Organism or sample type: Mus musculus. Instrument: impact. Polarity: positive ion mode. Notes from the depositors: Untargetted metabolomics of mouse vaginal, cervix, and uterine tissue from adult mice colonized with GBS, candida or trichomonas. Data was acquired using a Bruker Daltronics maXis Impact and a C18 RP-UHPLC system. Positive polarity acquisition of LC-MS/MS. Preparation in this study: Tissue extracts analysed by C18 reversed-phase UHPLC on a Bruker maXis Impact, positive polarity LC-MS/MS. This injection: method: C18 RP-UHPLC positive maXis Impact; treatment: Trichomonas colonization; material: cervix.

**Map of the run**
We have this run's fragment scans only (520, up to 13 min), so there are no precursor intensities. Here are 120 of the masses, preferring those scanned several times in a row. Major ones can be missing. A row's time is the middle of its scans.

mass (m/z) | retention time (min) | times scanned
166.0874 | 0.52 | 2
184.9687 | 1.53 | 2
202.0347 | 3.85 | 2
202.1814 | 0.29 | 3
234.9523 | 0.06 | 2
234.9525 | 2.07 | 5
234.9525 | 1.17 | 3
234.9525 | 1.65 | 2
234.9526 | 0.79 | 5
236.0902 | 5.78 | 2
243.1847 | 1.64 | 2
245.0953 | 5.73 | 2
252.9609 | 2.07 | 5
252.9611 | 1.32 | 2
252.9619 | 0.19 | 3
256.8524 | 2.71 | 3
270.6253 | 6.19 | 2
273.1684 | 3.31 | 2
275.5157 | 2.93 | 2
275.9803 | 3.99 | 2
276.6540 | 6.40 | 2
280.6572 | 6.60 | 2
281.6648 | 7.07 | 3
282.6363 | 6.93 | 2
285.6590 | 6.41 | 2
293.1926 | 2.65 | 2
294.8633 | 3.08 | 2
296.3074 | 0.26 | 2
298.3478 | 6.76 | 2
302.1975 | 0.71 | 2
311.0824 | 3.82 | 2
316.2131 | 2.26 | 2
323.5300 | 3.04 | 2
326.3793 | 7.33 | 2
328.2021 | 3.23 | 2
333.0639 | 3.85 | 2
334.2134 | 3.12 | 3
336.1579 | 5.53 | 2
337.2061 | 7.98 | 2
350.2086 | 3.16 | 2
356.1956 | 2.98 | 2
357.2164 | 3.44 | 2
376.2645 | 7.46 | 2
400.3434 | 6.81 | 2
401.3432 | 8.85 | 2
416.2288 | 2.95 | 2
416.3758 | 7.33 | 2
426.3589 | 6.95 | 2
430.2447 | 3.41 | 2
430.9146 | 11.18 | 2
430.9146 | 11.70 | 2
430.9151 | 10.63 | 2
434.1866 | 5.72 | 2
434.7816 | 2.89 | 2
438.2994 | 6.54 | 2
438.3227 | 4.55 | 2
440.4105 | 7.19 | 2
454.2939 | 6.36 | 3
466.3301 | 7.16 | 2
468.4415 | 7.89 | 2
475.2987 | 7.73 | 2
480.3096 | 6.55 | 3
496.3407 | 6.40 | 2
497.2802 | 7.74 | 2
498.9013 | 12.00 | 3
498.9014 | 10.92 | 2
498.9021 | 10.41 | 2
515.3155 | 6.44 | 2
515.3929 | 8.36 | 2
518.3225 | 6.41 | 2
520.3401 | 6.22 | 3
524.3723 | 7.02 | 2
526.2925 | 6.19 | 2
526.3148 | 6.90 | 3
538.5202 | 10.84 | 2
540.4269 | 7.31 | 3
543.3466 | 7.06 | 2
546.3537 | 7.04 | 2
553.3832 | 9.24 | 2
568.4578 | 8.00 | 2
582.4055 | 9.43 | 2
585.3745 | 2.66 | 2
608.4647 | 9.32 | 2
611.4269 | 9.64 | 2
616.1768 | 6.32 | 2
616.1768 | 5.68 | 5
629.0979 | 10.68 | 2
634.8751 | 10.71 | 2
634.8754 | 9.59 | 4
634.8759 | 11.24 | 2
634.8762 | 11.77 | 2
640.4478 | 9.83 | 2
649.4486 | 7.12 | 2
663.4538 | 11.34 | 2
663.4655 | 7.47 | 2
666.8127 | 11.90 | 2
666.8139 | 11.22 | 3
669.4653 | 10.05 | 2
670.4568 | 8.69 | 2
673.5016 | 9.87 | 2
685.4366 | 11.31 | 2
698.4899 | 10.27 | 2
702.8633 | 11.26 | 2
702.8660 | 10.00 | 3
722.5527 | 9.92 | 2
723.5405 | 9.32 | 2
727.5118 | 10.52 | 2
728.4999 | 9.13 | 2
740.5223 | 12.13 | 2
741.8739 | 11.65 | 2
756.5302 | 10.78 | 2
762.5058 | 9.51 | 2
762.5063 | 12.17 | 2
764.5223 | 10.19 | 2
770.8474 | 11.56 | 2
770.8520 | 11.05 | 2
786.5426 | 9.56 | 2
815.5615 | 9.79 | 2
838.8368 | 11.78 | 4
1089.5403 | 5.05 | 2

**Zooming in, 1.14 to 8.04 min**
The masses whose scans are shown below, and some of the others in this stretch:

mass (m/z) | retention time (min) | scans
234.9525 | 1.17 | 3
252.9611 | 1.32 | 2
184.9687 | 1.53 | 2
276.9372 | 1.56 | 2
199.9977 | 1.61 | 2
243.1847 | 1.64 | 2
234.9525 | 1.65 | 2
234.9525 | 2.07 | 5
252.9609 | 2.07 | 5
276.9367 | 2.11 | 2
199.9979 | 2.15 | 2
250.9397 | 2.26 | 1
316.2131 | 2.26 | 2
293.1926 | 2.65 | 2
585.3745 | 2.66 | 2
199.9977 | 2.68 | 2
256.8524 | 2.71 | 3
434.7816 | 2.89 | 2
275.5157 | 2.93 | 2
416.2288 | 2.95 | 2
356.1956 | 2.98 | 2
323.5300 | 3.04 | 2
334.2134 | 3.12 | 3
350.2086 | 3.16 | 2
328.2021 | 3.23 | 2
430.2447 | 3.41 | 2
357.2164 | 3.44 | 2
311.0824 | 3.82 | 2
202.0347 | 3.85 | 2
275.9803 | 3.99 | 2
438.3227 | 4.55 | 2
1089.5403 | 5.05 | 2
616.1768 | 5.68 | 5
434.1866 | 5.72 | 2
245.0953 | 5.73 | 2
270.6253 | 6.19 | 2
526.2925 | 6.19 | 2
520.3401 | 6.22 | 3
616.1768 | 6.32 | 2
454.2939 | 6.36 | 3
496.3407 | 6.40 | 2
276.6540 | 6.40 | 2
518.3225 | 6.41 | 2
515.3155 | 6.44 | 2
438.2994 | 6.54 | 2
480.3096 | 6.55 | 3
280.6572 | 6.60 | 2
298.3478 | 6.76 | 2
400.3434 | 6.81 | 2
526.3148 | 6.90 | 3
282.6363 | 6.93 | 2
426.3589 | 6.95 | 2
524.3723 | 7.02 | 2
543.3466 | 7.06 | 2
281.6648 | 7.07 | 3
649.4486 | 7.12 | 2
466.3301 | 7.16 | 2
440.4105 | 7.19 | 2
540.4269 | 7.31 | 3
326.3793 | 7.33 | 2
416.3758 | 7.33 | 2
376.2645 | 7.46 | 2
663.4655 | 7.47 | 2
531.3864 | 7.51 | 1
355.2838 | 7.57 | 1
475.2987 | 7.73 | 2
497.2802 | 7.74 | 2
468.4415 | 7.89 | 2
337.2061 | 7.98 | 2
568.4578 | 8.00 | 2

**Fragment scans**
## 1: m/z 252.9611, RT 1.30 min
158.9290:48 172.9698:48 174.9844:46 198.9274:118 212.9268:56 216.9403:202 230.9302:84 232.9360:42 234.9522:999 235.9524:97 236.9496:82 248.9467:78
Reads as inorganic or metal-containing ion.

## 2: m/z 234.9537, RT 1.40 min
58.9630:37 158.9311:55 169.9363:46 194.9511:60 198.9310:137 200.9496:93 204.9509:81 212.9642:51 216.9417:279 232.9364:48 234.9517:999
Reads as inorganic or metal-containing ion.

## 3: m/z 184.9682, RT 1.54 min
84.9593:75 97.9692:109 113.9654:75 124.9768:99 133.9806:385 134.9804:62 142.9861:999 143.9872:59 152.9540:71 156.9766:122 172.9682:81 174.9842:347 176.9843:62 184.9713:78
Reads as inorganic or metal-containing ion.

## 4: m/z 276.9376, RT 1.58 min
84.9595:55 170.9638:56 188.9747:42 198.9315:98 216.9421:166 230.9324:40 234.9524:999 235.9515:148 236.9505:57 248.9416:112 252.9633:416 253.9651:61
Reads as inorganic or metal-containing ion.

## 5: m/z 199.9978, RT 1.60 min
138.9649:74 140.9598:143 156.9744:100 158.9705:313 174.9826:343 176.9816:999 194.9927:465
Reads as inorganic or metal-containing ion.

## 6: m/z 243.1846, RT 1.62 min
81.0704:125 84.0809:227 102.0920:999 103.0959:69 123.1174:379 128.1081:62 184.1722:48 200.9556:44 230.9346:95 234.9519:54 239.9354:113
Small ions: 128.1081 C7H14NO+, 123.1174 C9H15+, 84.0809 C5H10N+, 81.0704 C6H9+. Often a marker: 84.0809 (lysine or pipecolate immonium); isomers are possible. No formula scored well. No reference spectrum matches.

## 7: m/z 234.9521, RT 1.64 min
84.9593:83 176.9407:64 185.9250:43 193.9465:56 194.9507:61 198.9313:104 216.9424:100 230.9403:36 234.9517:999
Reads as inorganic or metal-containing ion.

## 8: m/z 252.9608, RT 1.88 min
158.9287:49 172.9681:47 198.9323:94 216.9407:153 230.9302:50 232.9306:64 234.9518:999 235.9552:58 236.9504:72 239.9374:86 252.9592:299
Reads as inorganic or metal-containing ion.

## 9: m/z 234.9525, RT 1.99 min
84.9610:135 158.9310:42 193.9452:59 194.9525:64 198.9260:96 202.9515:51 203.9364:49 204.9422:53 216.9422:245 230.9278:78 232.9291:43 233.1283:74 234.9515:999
Reads as inorganic or metal-containing ion.

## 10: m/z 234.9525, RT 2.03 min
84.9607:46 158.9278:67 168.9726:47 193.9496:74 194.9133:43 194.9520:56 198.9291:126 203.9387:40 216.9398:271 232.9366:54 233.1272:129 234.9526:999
Reads as inorganic or metal-containing ion.

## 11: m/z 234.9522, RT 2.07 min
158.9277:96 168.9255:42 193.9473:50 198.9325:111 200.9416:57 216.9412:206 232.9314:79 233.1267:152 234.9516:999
Reads as inorganic or metal-containing ion.

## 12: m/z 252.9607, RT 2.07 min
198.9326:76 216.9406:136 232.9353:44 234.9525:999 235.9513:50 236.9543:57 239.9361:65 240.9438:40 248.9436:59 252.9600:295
Reads as inorganic or metal-containing ion.

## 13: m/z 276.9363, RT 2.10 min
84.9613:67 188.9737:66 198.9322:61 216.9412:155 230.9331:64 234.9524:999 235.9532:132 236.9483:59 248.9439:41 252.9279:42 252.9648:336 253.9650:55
Reads as inorganic or metal-containing ion.

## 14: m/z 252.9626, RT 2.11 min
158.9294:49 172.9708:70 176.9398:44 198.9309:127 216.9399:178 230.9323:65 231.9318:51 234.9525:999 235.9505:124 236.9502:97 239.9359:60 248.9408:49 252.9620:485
Reads as inorganic or metal-containing ion.

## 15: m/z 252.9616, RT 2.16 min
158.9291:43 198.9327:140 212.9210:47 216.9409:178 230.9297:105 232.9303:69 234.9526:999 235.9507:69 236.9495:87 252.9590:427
Reads as inorganic or metal-containing ion.

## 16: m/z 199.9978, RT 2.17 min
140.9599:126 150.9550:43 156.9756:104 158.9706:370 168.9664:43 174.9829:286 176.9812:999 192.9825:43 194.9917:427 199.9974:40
Reads as inorganic or metal-containing ion.

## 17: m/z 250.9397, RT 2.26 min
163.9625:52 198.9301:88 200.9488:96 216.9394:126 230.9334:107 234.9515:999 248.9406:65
Reads as inorganic or metal-containing ion.

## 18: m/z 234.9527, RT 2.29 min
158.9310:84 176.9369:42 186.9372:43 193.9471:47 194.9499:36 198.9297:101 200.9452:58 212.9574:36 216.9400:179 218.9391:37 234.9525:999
Reads as inorganic or metal-containing ion.

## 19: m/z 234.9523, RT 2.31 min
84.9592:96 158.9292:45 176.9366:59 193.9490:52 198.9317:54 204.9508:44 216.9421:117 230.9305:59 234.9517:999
Reads as inorganic or metal-containing ion.

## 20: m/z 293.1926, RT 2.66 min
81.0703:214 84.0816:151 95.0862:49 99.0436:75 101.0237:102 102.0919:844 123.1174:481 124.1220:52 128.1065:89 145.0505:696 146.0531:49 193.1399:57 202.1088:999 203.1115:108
Small ions: 123.1174 C9H15+, 84.0816 C5H10N+, 81.0703 C6H9+. Often a marker: 84.0816 (lysine or pipecolate immonium); isomers are possible. No formula scored well. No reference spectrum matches.

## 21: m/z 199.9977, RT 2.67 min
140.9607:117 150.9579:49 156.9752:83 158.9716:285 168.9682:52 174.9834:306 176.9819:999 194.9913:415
Reads as inorganic or metal-containing ion.

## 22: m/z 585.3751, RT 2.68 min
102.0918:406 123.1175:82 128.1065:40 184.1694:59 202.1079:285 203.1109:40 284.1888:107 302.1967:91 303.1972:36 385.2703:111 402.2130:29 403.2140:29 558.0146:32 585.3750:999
Likely formula C30H52N2O9 ([M+H]+, ion C30H53N2O9+).
Peak formulas, by exact mass: 102.0918 = C5H12NO+; 123.1175 = C9H15+; 202.1079 = C9H16NO4+; 284.1888 = C18H24N2O+•; 302.1967 = C15H28NO5+; 385.2703 = C20H37N2O5+; 402.2130 = C19H32NO8+ (C11H21NO lost); 585.3750 = precursor

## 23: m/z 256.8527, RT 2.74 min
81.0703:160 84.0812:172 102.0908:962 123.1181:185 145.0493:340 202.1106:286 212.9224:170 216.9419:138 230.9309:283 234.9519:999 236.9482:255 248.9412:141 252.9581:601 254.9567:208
No formula scored well. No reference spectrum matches.

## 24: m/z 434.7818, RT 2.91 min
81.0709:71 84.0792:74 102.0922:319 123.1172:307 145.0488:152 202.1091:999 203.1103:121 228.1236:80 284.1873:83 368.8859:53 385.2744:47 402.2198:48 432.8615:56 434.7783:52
Small ions: 123.1172 C9H15+, 102.0922 C5H12NO+, 81.0709 C6H9+. No formula scored well. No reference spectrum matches.

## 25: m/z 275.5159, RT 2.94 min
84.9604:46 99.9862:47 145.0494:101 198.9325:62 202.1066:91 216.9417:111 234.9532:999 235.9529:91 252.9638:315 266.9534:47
Reads as inorganic or metal-containing ion.

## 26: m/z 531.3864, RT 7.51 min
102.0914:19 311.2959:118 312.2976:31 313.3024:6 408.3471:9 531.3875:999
Tentative composition C27H56NaO8+. Another ion of the same compound would help confirm this.
Peak formulas, by exact mass: 311.2959 = C20H39O2+; 531.3875 = precursor

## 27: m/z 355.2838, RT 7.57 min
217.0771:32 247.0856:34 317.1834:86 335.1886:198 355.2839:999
Tentative composition C21H39O4+. This scan alone may not settle the call.

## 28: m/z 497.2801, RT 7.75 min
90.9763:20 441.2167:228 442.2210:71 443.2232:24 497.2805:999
[M+H]+ of C24H40N4O5S; best candidate, uncertain: Cc1c(C)c(S(=O)(=O)NC(N)=NCCCC(N)C(=O)OC(C)(C)C)c(C)c2c1OC(C)(C)CC2. This scan alone may not settle the call.
Peak formulas, by exact mass: 441.2167 = C20H33N4O5S+ (C4H8 lost); 497.2805 = precursor
Ranked candidates for C24H40N4O5S [M+H]+: Cc1c(C)c(S(=O)(=O)NC(N)=NCCCC(N)C(=O)OC(C)(C)C)c(C)c2c1OC(C)(C)CC2 (0.53); not listed (0.47)

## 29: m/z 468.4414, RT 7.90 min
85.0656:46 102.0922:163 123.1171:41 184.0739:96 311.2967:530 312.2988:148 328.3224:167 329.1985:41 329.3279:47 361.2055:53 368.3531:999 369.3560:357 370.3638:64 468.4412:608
Tentatively CCCCCCCCCCCCCCCCCC(=O)OCCN1C(C)(C)CC(O)CC1(C)C or a related isomer (C29H57NO3, [M+H]+).
Peak formulas, by exact mass: 85.0656 = C5H9O+; 102.0922 = C5H12NO+; 123.1171 = C9H15+; 311.2967 = C20H39O2+ (C9H19NO lost); 328.3224 = C20H42NO2+ (C9H16O lost); 368.3531 = C23H46NO2+ (C6H12O lost); 468.4412 = precursor

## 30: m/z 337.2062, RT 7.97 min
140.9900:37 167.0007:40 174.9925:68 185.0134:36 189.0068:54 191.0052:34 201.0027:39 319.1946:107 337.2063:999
Tentative composition C19H30ClN2O+. This scan alone may not settle the call.

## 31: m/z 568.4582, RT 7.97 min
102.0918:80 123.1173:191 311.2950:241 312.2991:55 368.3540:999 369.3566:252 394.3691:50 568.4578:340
Likely formula C33H61NO6 ([M+H]+, ion C33H62NO6+).
Peak formulas, by exact mass: 102.0918 = C5H12NO+; 123.1173 = C9H15+; 311.2950 = C20H39O2+; 368.3540 = C23H46NO2+; 394.3691 = C25H48NO2+ (C8H14O4 lost); 568.4578 = precursor
Ranked candidates for C33H61NO6 [M+H]+: CCCCCCCCCCCCCCCCCC(=O)OCCN1C(C)(C)CC(OC(=O)CCC(=O)O)CC1(C)C (in silico) (0.21); not listed (0.79)

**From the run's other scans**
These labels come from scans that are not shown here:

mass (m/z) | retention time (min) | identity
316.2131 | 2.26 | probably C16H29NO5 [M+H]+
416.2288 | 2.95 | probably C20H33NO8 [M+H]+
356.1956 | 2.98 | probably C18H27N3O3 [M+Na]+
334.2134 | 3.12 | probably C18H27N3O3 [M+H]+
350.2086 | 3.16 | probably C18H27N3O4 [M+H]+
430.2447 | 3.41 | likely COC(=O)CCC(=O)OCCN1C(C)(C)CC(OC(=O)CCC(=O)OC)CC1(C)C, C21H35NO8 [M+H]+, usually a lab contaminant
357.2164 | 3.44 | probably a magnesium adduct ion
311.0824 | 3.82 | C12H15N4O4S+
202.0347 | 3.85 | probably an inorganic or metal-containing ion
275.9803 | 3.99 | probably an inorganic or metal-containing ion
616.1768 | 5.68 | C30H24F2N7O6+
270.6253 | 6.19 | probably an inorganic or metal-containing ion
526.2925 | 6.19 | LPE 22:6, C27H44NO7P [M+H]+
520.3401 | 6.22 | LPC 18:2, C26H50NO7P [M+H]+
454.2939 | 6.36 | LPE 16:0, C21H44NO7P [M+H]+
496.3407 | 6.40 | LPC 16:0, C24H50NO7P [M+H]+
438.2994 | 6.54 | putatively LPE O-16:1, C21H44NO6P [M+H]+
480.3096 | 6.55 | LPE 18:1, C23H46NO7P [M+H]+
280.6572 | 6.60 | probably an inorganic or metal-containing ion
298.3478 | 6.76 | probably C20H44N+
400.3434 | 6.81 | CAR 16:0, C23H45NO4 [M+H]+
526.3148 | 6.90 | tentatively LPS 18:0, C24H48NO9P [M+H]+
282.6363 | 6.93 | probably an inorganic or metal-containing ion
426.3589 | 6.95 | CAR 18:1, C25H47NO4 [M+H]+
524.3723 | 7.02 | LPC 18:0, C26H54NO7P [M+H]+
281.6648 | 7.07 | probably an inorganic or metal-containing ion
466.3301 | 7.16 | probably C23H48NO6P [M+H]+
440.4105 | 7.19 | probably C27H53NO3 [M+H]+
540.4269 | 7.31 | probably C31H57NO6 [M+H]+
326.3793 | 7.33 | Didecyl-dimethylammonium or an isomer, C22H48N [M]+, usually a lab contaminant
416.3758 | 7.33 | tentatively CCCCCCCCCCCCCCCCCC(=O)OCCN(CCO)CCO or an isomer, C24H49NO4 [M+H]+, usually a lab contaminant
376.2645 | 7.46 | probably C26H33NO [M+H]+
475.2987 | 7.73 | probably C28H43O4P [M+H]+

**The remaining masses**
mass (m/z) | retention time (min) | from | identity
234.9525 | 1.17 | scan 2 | probably an inorganic or metal-containing ion
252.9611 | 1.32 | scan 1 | probably an inorganic or metal-containing ion
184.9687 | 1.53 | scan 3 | probably an inorganic or metal-containing ion
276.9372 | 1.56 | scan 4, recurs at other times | probably an inorganic or metal-containing ion (perhaps background, or a peak's tail)
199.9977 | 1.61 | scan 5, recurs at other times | probably an inorganic or metal-containing ion (perhaps background, or a peak's tail)
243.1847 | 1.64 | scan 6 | unknown
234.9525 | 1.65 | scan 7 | probably an inorganic or metal-containing ion
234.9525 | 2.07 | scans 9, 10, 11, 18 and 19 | probably an inorganic or metal-containing ion
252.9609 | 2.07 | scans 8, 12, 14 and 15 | probably an inorganic or metal-containing ion
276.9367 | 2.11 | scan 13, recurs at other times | probably an inorganic or metal-containing ion (perhaps background, or a peak's tail)
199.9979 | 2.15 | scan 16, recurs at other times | probably an inorganic or metal-containing ion (perhaps background, or a peak's tail)
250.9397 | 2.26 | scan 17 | probably an inorganic or metal-containing ion
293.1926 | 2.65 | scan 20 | unknown
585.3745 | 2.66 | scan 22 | probably C30H52N2O9 [M+H]+
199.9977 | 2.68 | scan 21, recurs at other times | probably an inorganic or metal-containing ion (perhaps background, or a peak's tail)
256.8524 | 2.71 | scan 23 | unknown
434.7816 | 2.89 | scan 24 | unknown
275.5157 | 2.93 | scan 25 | probably an inorganic or metal-containing ion
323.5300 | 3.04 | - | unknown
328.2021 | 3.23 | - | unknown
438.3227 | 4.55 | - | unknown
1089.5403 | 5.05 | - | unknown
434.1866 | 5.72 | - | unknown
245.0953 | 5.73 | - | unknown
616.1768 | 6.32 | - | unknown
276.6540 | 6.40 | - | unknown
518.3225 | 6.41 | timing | probably [M+Na]+ of the molecule that gives 496.3407 (LPC 16:0)
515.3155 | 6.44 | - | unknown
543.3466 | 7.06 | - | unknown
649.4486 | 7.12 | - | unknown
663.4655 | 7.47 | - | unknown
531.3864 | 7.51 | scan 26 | tentatively C27H56NaO8+
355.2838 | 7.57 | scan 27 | tentatively C21H39O4+
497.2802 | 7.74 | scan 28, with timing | tentatively Cc1c(C)c(S(=O)(=O)NC(N)=NCCCC(N)C(=O)OC(C)(C)C)c(C)c2c1OC(C)(C)CC2, C24H40N4O5S [M+H]+, though it may just be [M+Na]+ of the molecule that gives 475.2987 (C28H43O4P)
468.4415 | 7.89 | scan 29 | tentatively CCCCCCCCCCCCCCCCCC(=O)OCCN1C(C)(C)CC(O)CC1(C)C or an isomer, C29H57NO3 [M+H]+, usually a lab contaminant
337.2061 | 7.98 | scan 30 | tentatively C19H30ClN2O+
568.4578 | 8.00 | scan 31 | probably C33H61NO6 [M+H]+

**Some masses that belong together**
- At 6.40 min, 2 masses probably come from one molecule, LPC 16:0 (C24H50NO7P): 496.3407 [M+H]+ and 518.3225 [M+Na]+.